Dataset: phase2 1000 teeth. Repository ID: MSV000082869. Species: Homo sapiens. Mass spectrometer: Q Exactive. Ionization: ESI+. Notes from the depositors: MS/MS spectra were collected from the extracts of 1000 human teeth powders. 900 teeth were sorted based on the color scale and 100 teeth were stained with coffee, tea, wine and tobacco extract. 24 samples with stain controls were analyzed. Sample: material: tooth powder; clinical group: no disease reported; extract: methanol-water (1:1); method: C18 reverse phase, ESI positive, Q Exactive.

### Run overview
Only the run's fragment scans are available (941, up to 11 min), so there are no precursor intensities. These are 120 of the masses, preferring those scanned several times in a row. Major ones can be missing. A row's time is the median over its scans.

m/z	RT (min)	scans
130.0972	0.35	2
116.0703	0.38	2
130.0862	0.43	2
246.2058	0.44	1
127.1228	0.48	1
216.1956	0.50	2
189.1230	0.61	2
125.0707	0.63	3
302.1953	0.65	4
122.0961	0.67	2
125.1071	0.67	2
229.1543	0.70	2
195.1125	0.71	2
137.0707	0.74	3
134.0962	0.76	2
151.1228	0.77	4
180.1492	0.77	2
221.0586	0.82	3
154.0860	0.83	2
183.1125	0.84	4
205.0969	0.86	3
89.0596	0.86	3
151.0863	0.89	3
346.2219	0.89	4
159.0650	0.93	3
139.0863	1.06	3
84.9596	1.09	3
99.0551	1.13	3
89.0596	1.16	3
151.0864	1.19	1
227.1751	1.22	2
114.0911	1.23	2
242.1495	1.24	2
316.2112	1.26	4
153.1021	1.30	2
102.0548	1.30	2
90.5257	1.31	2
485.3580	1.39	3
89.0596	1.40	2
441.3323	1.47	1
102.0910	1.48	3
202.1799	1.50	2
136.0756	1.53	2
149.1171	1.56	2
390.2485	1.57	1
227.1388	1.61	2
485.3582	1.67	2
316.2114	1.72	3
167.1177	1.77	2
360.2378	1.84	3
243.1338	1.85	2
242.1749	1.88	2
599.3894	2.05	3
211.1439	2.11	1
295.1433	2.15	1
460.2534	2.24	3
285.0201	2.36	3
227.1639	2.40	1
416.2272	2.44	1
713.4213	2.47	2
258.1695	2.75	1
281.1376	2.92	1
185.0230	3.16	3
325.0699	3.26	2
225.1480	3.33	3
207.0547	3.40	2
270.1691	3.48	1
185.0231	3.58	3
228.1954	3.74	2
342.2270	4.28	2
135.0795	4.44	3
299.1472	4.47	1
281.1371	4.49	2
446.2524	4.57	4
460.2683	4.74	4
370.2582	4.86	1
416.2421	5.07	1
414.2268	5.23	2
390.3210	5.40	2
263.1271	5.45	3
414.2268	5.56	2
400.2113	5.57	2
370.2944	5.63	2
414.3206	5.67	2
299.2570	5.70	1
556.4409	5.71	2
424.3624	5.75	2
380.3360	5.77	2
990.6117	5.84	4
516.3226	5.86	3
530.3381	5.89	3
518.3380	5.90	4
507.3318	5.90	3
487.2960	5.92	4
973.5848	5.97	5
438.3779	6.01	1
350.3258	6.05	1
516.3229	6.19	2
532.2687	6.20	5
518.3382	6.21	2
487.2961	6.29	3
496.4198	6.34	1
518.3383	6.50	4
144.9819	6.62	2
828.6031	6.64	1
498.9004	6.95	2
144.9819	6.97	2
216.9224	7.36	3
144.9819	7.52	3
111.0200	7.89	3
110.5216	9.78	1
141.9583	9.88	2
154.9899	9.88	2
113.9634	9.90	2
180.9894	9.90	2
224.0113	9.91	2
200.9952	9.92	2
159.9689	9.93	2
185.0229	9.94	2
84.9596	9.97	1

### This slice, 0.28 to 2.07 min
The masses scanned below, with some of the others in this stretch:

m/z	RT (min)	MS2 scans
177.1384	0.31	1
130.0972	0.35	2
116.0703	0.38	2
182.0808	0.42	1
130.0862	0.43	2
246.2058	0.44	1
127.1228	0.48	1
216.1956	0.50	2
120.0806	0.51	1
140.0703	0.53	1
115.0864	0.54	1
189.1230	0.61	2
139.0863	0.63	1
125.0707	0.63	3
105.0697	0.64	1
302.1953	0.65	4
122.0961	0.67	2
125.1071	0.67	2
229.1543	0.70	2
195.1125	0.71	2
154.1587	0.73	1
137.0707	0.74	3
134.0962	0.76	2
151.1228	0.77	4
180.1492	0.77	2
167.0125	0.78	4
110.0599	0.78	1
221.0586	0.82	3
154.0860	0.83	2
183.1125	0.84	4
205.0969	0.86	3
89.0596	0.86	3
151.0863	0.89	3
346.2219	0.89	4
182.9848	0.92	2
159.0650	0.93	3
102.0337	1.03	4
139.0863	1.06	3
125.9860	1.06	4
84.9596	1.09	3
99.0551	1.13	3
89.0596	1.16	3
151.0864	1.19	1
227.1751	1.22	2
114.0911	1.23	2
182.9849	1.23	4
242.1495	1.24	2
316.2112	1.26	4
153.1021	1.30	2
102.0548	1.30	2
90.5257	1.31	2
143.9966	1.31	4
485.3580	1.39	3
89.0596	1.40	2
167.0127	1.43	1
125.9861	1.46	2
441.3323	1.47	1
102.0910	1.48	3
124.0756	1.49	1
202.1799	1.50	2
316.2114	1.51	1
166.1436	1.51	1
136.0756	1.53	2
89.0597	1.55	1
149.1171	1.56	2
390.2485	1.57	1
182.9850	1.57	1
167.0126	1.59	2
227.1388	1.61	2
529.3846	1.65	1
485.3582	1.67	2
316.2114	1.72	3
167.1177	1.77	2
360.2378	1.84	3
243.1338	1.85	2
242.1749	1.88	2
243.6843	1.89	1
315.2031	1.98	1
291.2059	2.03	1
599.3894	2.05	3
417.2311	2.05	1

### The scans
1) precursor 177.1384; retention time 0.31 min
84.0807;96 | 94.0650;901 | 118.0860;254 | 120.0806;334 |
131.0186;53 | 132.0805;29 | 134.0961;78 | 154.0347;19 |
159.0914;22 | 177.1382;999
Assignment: Composition C11H17N2+; not identified further.
Possible structures (probability): N-Methylnicotinium, CN1CCCC1c1ccc[n+](C)c1 as [M]+, p=0.20; Methylnicotine, Cc1ccc(C2CCCN2C)cn1 as [M+H]+, p=0.06; none of these, p=0.74
Peak assignments: 177.1382 precursor; 134.0961 C9H12N+ loss of C2H5N; 120.0806 C8H10N+ loss of C3H7N; 94.0650 C6H8N+ loss of C5H9N; 84.0807 C5H10N+ loss of C6H7N

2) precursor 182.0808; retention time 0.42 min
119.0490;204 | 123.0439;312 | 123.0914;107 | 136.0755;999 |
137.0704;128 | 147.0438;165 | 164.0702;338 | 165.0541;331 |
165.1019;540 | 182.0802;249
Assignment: C9H12NO3+; most likely C9H11NO3 as [M+H]+. No structure assigned.
Possible structures for C9H11NO3 [M+H]+ (probability): Tyrosine, NC(Cc1ccc(O)cc1)C(=O)O, p=0.45; o-Tyrosine, NC(Cc1ccccc1O)C(=O)O, p=0.10; 3-Hydroxyphenylalanine, NC(Cc1cccc(O)c1)C(=O)O, p=0.04; none of these, p=0.41
Peak assignments: 182.0802 precursor; 165.0541 C9H9O3+ loss of NH3; 164.0702 C9H10NO2+ loss of H2O; 147.0438 C9H7O2+ loss of H2O + NH3; 136.0755 C8H10NO+ loss of CH2O2; 123.0439 C7H7O2+ loss of C2H5NO; 119.0490 C8H7O+ loss of CH5NO2

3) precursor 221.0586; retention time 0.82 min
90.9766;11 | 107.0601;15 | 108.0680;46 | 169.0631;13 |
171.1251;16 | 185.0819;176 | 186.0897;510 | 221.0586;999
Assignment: C10H10ClN4+; most likely C10H9ClN4 as [M+H]+. No structure assigned.
Possible structures for C10H9ClN4 [M+H]+ (probability): 4-N-(6-chloropyridazin-3-yl)benzene-1,4-diamine, Nc1ccc(Nc2ccc(Cl)nn2)cc1, p=0.22; Nc1ccc(Nc2nccc(Cl)n2)cc1 (in silico), p=0.03; none of these, p=0.75
Peak assignments: 221.0586 precursor; 186.0897 C10H10N4+•; 185.0819 C10H9N4+ loss of HCl

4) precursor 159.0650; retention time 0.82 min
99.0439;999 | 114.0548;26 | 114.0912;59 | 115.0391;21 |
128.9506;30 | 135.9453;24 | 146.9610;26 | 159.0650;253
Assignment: Best ion formula, uncertain: C7H11O4+.
Peak assignments: 159.0650 precursor; 99.0439 C5H7O2+ loss of C2H4O2

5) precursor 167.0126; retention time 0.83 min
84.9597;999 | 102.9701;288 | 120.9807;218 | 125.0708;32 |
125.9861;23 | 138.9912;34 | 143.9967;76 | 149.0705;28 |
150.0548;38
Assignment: Reads as inorganic or metal-containing ion.

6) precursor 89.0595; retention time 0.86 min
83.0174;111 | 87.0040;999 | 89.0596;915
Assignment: Composition C4H9O2+; not identified further. A better scan would help confirm this.

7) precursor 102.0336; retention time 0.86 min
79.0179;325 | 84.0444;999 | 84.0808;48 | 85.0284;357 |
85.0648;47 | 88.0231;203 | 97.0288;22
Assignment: Unassigned.

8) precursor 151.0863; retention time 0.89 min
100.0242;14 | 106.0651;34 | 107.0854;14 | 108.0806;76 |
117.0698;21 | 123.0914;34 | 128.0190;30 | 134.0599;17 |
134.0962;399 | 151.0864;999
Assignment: C8H11N2O+; most likely C8H10N2O as [M+H]+. No structure assigned.

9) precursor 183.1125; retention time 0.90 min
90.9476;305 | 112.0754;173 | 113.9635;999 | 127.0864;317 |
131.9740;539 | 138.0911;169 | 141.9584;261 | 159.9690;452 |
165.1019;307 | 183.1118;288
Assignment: Composition C9H15N2O2+; not identified further. A better scan would help confirm this. Much of the strong signal is not assigned to this ion.

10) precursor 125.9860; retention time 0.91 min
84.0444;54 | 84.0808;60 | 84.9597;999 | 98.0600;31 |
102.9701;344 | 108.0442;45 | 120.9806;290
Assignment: Probably not a sample metabolite as such: calcium adduct ion, CaC3H4NO2+.

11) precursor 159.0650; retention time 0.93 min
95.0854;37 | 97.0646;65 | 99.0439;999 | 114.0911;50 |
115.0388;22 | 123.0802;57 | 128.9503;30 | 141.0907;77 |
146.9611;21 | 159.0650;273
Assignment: Best ion formula, uncertain: C7H11O4+.
Peak assignments: 159.0650 precursor; 99.0439 C5H7O2+ loss of C2H4O2; 97.0646 C6H9O+ loss of CH2O3

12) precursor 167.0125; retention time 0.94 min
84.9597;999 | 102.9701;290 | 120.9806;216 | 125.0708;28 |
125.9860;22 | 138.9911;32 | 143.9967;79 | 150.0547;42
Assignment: Reads as inorganic or metal-containing ion.

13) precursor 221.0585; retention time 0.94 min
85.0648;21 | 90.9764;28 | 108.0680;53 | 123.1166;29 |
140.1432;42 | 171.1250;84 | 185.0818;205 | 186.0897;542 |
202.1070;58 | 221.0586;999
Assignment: C10H10ClN4+; most likely C10H9ClN4 as [M+H]+. No structure assigned.
Possible structures for C10H9ClN4 [M+H]+ (probability): 4-N-(6-chloropyridazin-3-yl)benzene-1,4-diamine, Nc1ccc(Nc2ccc(Cl)nn2)cc1, p=0.22; Nc1ccc(Nc2nccc(Cl)n2)cc1 (in silico), p=0.03; none of these, p=0.75
Peak assignments: 221.0586 precursor; 186.0897 C10H10N4+•; 185.0818 C10H9N4+ loss of HCl

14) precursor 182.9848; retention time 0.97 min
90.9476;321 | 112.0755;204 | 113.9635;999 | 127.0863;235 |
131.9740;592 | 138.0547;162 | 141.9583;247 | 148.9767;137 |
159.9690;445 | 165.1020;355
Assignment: Probably not a sample metabolite as such: iron adduct ion, FeC5H7N2O2+.

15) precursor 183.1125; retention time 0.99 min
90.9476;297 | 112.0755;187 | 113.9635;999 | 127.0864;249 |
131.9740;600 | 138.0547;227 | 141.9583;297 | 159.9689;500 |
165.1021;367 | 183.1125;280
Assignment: Composition C9H15N2O2+; not identified further. A better scan would help confirm this. Much of the strong signal is not assigned to this ion.

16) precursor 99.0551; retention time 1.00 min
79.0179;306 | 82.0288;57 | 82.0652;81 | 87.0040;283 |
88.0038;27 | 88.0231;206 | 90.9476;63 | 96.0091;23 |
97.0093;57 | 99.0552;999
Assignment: Composition C4H7N2O+; not identified further. A better scan would help confirm this.

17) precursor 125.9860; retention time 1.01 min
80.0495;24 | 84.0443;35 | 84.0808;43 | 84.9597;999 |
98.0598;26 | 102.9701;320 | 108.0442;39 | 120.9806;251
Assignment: Probably not a sample metabolite as such: calcium adduct ion, CaC3H4NO2+.

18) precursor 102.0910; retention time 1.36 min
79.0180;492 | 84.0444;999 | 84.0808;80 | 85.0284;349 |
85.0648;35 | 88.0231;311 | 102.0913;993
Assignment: Composition C5H12NO+; not identified further.

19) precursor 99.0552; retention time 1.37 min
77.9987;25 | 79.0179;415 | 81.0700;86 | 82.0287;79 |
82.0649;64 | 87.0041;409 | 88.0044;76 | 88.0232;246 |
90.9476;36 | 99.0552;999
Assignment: Composition C4H7N2O+; not identified further. A better scan would help confirm this.

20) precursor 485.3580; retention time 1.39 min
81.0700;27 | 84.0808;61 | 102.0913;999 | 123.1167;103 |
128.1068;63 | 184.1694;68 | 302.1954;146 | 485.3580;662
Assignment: [M+H]+ of C26H48N2O6, probably CC1(C)CC(OC(=O)CCC(=O)OC2CC(C)(C)N(CCO)C(C)(C)C2)CC(C)(C)N1CCO. Class: Piperidines.
Possible structures for C26H48N2O6 [M+H]+ (probability): CC1(C)CC(OC(=O)CCC(=O)OC2CC(C)(C)N(CCO)C(C)(C)C2)CC(C)(C)N1CCO, p=0.72; CCON1C(C)(C)CC(OC(=O)CCC(=O)OC2CC(C)(C)N(OCC)C(C)(C)C2)CC1(C)C, p=0.04; none of these, p=0.24
Peak assignments: 485.3580 precursor; 302.1954 C15H28NO5+ from *OC(=O)CCC(=O)OC1CC(C)(C)N(CCO)C(C)(C)C1; 184.1694 C11H22NO+ from *C1CC(C)(C)N(CCO)C(C)(C)C1; 128.1068 C7H14NO+; 123.1167 C9H15+; 102.0913 C5H12NO+; 84.0808 C5H10N+ tetrahydropyridinium (piperidine type)

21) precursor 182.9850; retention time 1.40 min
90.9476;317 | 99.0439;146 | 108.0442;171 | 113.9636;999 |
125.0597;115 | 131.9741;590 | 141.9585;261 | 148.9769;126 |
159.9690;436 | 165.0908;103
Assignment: Probably not a sample metabolite as such: iron adduct ion, FeC5H7N2O2+.

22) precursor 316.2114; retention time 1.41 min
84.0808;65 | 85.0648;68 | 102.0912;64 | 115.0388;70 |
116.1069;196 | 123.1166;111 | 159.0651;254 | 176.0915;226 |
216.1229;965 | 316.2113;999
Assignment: [M+H]+ of C16H29NO5; best candidate, uncertain: COC(=O)CCC(=O)OCCN1C(C)(C)CC(O)CC1(C)C.
Possible structures for C16H29NO5 [M+H]+ (probability): COC(=O)CCC(=O)OCCN1C(C)(C)CC(O)CC1(C)C, p=0.67; C=C(CC(=O)OC)OOCCN1C(C)(C)CC(O)CC1(C)C, p=0.07; COC(=O)CCC(=O)OCCN1C(C)(C)CCC(O)C1(C)C, p=0.03; none of these, p=0.23
Peak assignments: 316.2113 precursor; 216.1229 C10H18NO4+; 176.0915 C7H14NO4+; 159.0651 C7H11O4+; 123.1166 C9H15+; 116.1069 C6H14NO+; 115.0388 C5H7O3+; 102.0912 C5H12NO+; 85.0648 C5H9O+; 84.0808 C5H10N+

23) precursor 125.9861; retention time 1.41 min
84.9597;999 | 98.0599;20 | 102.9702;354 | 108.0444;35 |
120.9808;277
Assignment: Probably not a sample metabolite as such: calcium adduct ion, CaC3H4NO2+.

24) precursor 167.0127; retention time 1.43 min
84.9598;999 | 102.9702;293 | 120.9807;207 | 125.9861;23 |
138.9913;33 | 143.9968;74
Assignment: Reads as inorganic or metal-containing ion.

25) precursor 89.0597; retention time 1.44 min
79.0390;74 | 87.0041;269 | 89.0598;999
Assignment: Composition C4H9O2+; not identified further. A better scan would help confirm this.

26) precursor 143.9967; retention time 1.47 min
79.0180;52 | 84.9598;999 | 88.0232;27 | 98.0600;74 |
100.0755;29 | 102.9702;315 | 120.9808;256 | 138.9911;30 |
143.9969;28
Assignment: Probably not a sample metabolite as such: calcium adduct ion, CaC3H6NO3+.

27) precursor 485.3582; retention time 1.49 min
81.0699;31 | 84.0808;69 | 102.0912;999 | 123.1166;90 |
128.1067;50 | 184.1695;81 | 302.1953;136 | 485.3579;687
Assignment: [M+H]+ of C26H48N2O6, probably CC1(C)CC(OC(=O)CCC(=O)OC2CC(C)(C)N(CCO)C(C)(C)C2)CC(C)(C)N1CCO. Class: Piperidines.
Possible structures for C26H48N2O6 [M+H]+ (probability): CC1(C)CC(OC(=O)CCC(=O)OC2CC(C)(C)N(CCO)C(C)(C)C2)CC(C)(C)N1CCO, p=0.72; CCON1C(C)(C)CC(OC(=O)CCC(=O)OC2CC(C)(C)N(OCC)C(C)(C)C2)CC1(C)C, p=0.04; none of these, p=0.24
Peak assignments: 485.3579 precursor; 302.1953 C15H28NO5+ from *OC(=O)CCC(=O)OC1CC(C)(C)N(CCO)C(C)(C)C1; 184.1695 C11H22NO+ from *C1CC(C)(C)N(CCO)C(C)(C)C1; 128.1067 C7H14NO+; 123.1166 C9H15+; 102.0912 C5H12NO+; 84.0808 C5H10N+ tetrahydropyridinium (piperidine type)

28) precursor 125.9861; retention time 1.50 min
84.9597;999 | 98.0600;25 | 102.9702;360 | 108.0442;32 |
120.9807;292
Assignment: Probably not a sample metabolite as such: calcium adduct ion, CaC3H4NO2+.

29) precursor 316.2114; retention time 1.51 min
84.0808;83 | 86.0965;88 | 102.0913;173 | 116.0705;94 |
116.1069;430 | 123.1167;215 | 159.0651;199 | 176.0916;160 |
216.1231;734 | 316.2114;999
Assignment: [M+H]+ of C16H29NO5; best candidate, uncertain: COC(=O)CCC(=O)OCCN1C(C)(C)CC(O)CC1(C)C.
Possible structures for C16H29NO5 [M+H]+ (probability): COC(=O)CCC(=O)OCCN1C(C)(C)CC(O)CC1(C)C, p=0.67; C=C(CC(=O)OC)OOCCN1C(C)(C)CC(O)CC1(C)C, p=0.07; COC(=O)CCC(=O)OCCN1C(C)(C)CCC(O)C1(C)C, p=0.03; none of these, p=0.23
Peak assignments: 316.2114 precursor; 216.1231 C10H18NO4+; 176.0916 C7H14NO4+; 159.0651 C7H11O4+; 123.1167 C9H15+; 116.1069 C6H14NO+; 116.0705 C5H10NO2+; 102.0913 C5H12NO+; 86.0965 C5H12N+; 84.0808 C5H10N+

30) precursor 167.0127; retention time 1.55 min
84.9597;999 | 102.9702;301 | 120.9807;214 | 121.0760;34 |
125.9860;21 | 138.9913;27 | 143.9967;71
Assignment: Reads as inorganic or metal-containing ion.

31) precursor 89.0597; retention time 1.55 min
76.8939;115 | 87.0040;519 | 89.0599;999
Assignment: Best ion formula, uncertain: C4H9O2+. A better scan would help confirm this.

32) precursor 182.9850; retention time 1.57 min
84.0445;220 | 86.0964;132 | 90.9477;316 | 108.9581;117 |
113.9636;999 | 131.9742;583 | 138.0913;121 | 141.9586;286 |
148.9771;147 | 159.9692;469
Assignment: Probably not a sample metabolite as such: iron adduct ion, FeC5H7N2O2+.

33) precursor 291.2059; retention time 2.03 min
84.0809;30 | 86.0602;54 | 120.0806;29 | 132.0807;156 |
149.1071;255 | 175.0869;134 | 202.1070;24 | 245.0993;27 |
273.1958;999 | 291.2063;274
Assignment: C17H27N2O2+; most likely C17H26N2O2 as [M+H]+. No structure assigned. Class: Pyridines and derivatives.
Peak assignments: 291.2063 precursor; 273.1958 C17H25N2O+ loss of H2O; 175.0869 C10H11N2O+; 149.1071 C9H13N2+; 132.0807 C9H10N+; 86.0602 C4H8NO+

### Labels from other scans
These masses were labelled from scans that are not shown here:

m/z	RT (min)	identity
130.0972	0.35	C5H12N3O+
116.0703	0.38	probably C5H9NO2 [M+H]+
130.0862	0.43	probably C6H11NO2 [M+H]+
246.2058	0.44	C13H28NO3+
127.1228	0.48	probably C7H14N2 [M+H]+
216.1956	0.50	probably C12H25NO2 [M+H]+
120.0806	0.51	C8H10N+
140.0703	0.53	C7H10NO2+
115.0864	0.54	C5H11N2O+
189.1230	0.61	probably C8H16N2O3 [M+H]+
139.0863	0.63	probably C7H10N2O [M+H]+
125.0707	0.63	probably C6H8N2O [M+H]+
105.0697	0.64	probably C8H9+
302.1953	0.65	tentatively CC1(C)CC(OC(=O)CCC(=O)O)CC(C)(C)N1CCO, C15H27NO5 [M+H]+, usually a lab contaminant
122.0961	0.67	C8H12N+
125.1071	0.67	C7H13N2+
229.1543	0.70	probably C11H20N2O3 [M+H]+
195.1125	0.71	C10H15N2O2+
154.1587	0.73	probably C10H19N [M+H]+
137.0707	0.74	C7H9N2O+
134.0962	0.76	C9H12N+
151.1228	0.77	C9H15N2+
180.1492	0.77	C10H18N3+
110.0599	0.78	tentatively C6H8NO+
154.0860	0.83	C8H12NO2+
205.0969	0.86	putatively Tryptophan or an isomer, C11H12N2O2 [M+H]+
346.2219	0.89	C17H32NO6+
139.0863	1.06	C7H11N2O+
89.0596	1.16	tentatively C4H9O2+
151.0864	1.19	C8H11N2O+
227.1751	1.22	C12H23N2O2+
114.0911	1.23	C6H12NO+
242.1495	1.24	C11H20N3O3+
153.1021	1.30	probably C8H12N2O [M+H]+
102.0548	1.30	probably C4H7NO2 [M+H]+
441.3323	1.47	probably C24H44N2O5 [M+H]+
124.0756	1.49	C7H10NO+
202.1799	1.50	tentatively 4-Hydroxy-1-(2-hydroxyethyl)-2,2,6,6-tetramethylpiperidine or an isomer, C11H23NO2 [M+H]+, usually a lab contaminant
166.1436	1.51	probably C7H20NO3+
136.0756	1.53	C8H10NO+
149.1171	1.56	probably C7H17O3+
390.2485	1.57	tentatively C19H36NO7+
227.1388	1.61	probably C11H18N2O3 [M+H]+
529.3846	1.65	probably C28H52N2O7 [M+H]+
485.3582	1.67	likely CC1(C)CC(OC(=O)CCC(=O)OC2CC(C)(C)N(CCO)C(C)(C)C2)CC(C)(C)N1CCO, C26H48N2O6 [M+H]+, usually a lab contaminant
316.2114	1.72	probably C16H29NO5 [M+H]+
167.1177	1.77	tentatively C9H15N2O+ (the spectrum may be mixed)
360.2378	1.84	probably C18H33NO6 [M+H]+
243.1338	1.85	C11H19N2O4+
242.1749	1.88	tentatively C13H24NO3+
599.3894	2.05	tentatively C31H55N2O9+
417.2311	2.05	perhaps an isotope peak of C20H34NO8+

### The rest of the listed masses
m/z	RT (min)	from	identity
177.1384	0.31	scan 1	C11H17N2+
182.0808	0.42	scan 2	probably C9H11NO3 [M+H]+
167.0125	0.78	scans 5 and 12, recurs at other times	probably an inorganic or metal-containing ion (perhaps background, or a peak's tail)
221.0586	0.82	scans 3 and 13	probably C10H9ClN4 [M+H]+
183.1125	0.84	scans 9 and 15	probably C9H15N2O2+ (the spectrum may be mixed)
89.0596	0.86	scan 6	probably C4H9O2+
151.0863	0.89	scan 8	probably C8H10N2O [M+H]+
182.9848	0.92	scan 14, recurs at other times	probably an iron adduct ion (perhaps background, or a peak's tail)
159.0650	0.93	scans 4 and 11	tentatively C7H11O4+
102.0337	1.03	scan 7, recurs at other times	unknown (perhaps background, or a peak's tail)
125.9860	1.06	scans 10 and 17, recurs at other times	probably a calcium adduct ion (perhaps background, or a peak's tail)
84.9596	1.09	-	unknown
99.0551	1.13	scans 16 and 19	probably C4H7N2O+
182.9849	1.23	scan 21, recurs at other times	probably an iron adduct ion (perhaps background, or a peak's tail)
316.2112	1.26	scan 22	tentatively COC(=O)CCC(=O)OCCN1C(C)(C)CC(O)CC1(C)C, C16H29NO5 [M+H]+, usually a lab contaminant
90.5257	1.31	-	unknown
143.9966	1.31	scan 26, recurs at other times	probably a calcium adduct ion (perhaps background, or a peak's tail)
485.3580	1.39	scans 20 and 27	likely CC1(C)CC(OC(=O)CCC(=O)OC2CC(C)(C)N(CCO)C(C)(C)C2)CC(C)(C)N1CCO, C26H48N2O6 [M+H]+, usually a lab contaminant
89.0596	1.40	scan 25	probably C4H9O2+
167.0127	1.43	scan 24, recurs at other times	probably an inorganic or metal-containing ion (perhaps background, or a peak's tail)
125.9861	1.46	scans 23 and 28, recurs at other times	probably a calcium adduct ion (perhaps background, or a peak's tail)
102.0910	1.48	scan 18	probably C5H12NO+
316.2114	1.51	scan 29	tentatively COC(=O)CCC(=O)OCCN1C(C)(C)CC(O)CC1(C)C, C16H29NO5 [M+H]+, usually a lab contaminant
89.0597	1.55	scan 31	tentatively C4H9O2+
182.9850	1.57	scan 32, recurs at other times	probably an iron adduct ion (perhaps background, or a peak's tail)
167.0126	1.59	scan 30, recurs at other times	probably an inorganic or metal-containing ion (perhaps background, or a peak's tail)
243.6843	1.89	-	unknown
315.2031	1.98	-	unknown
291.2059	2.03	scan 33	probably C17H26N2O2 [M+H]+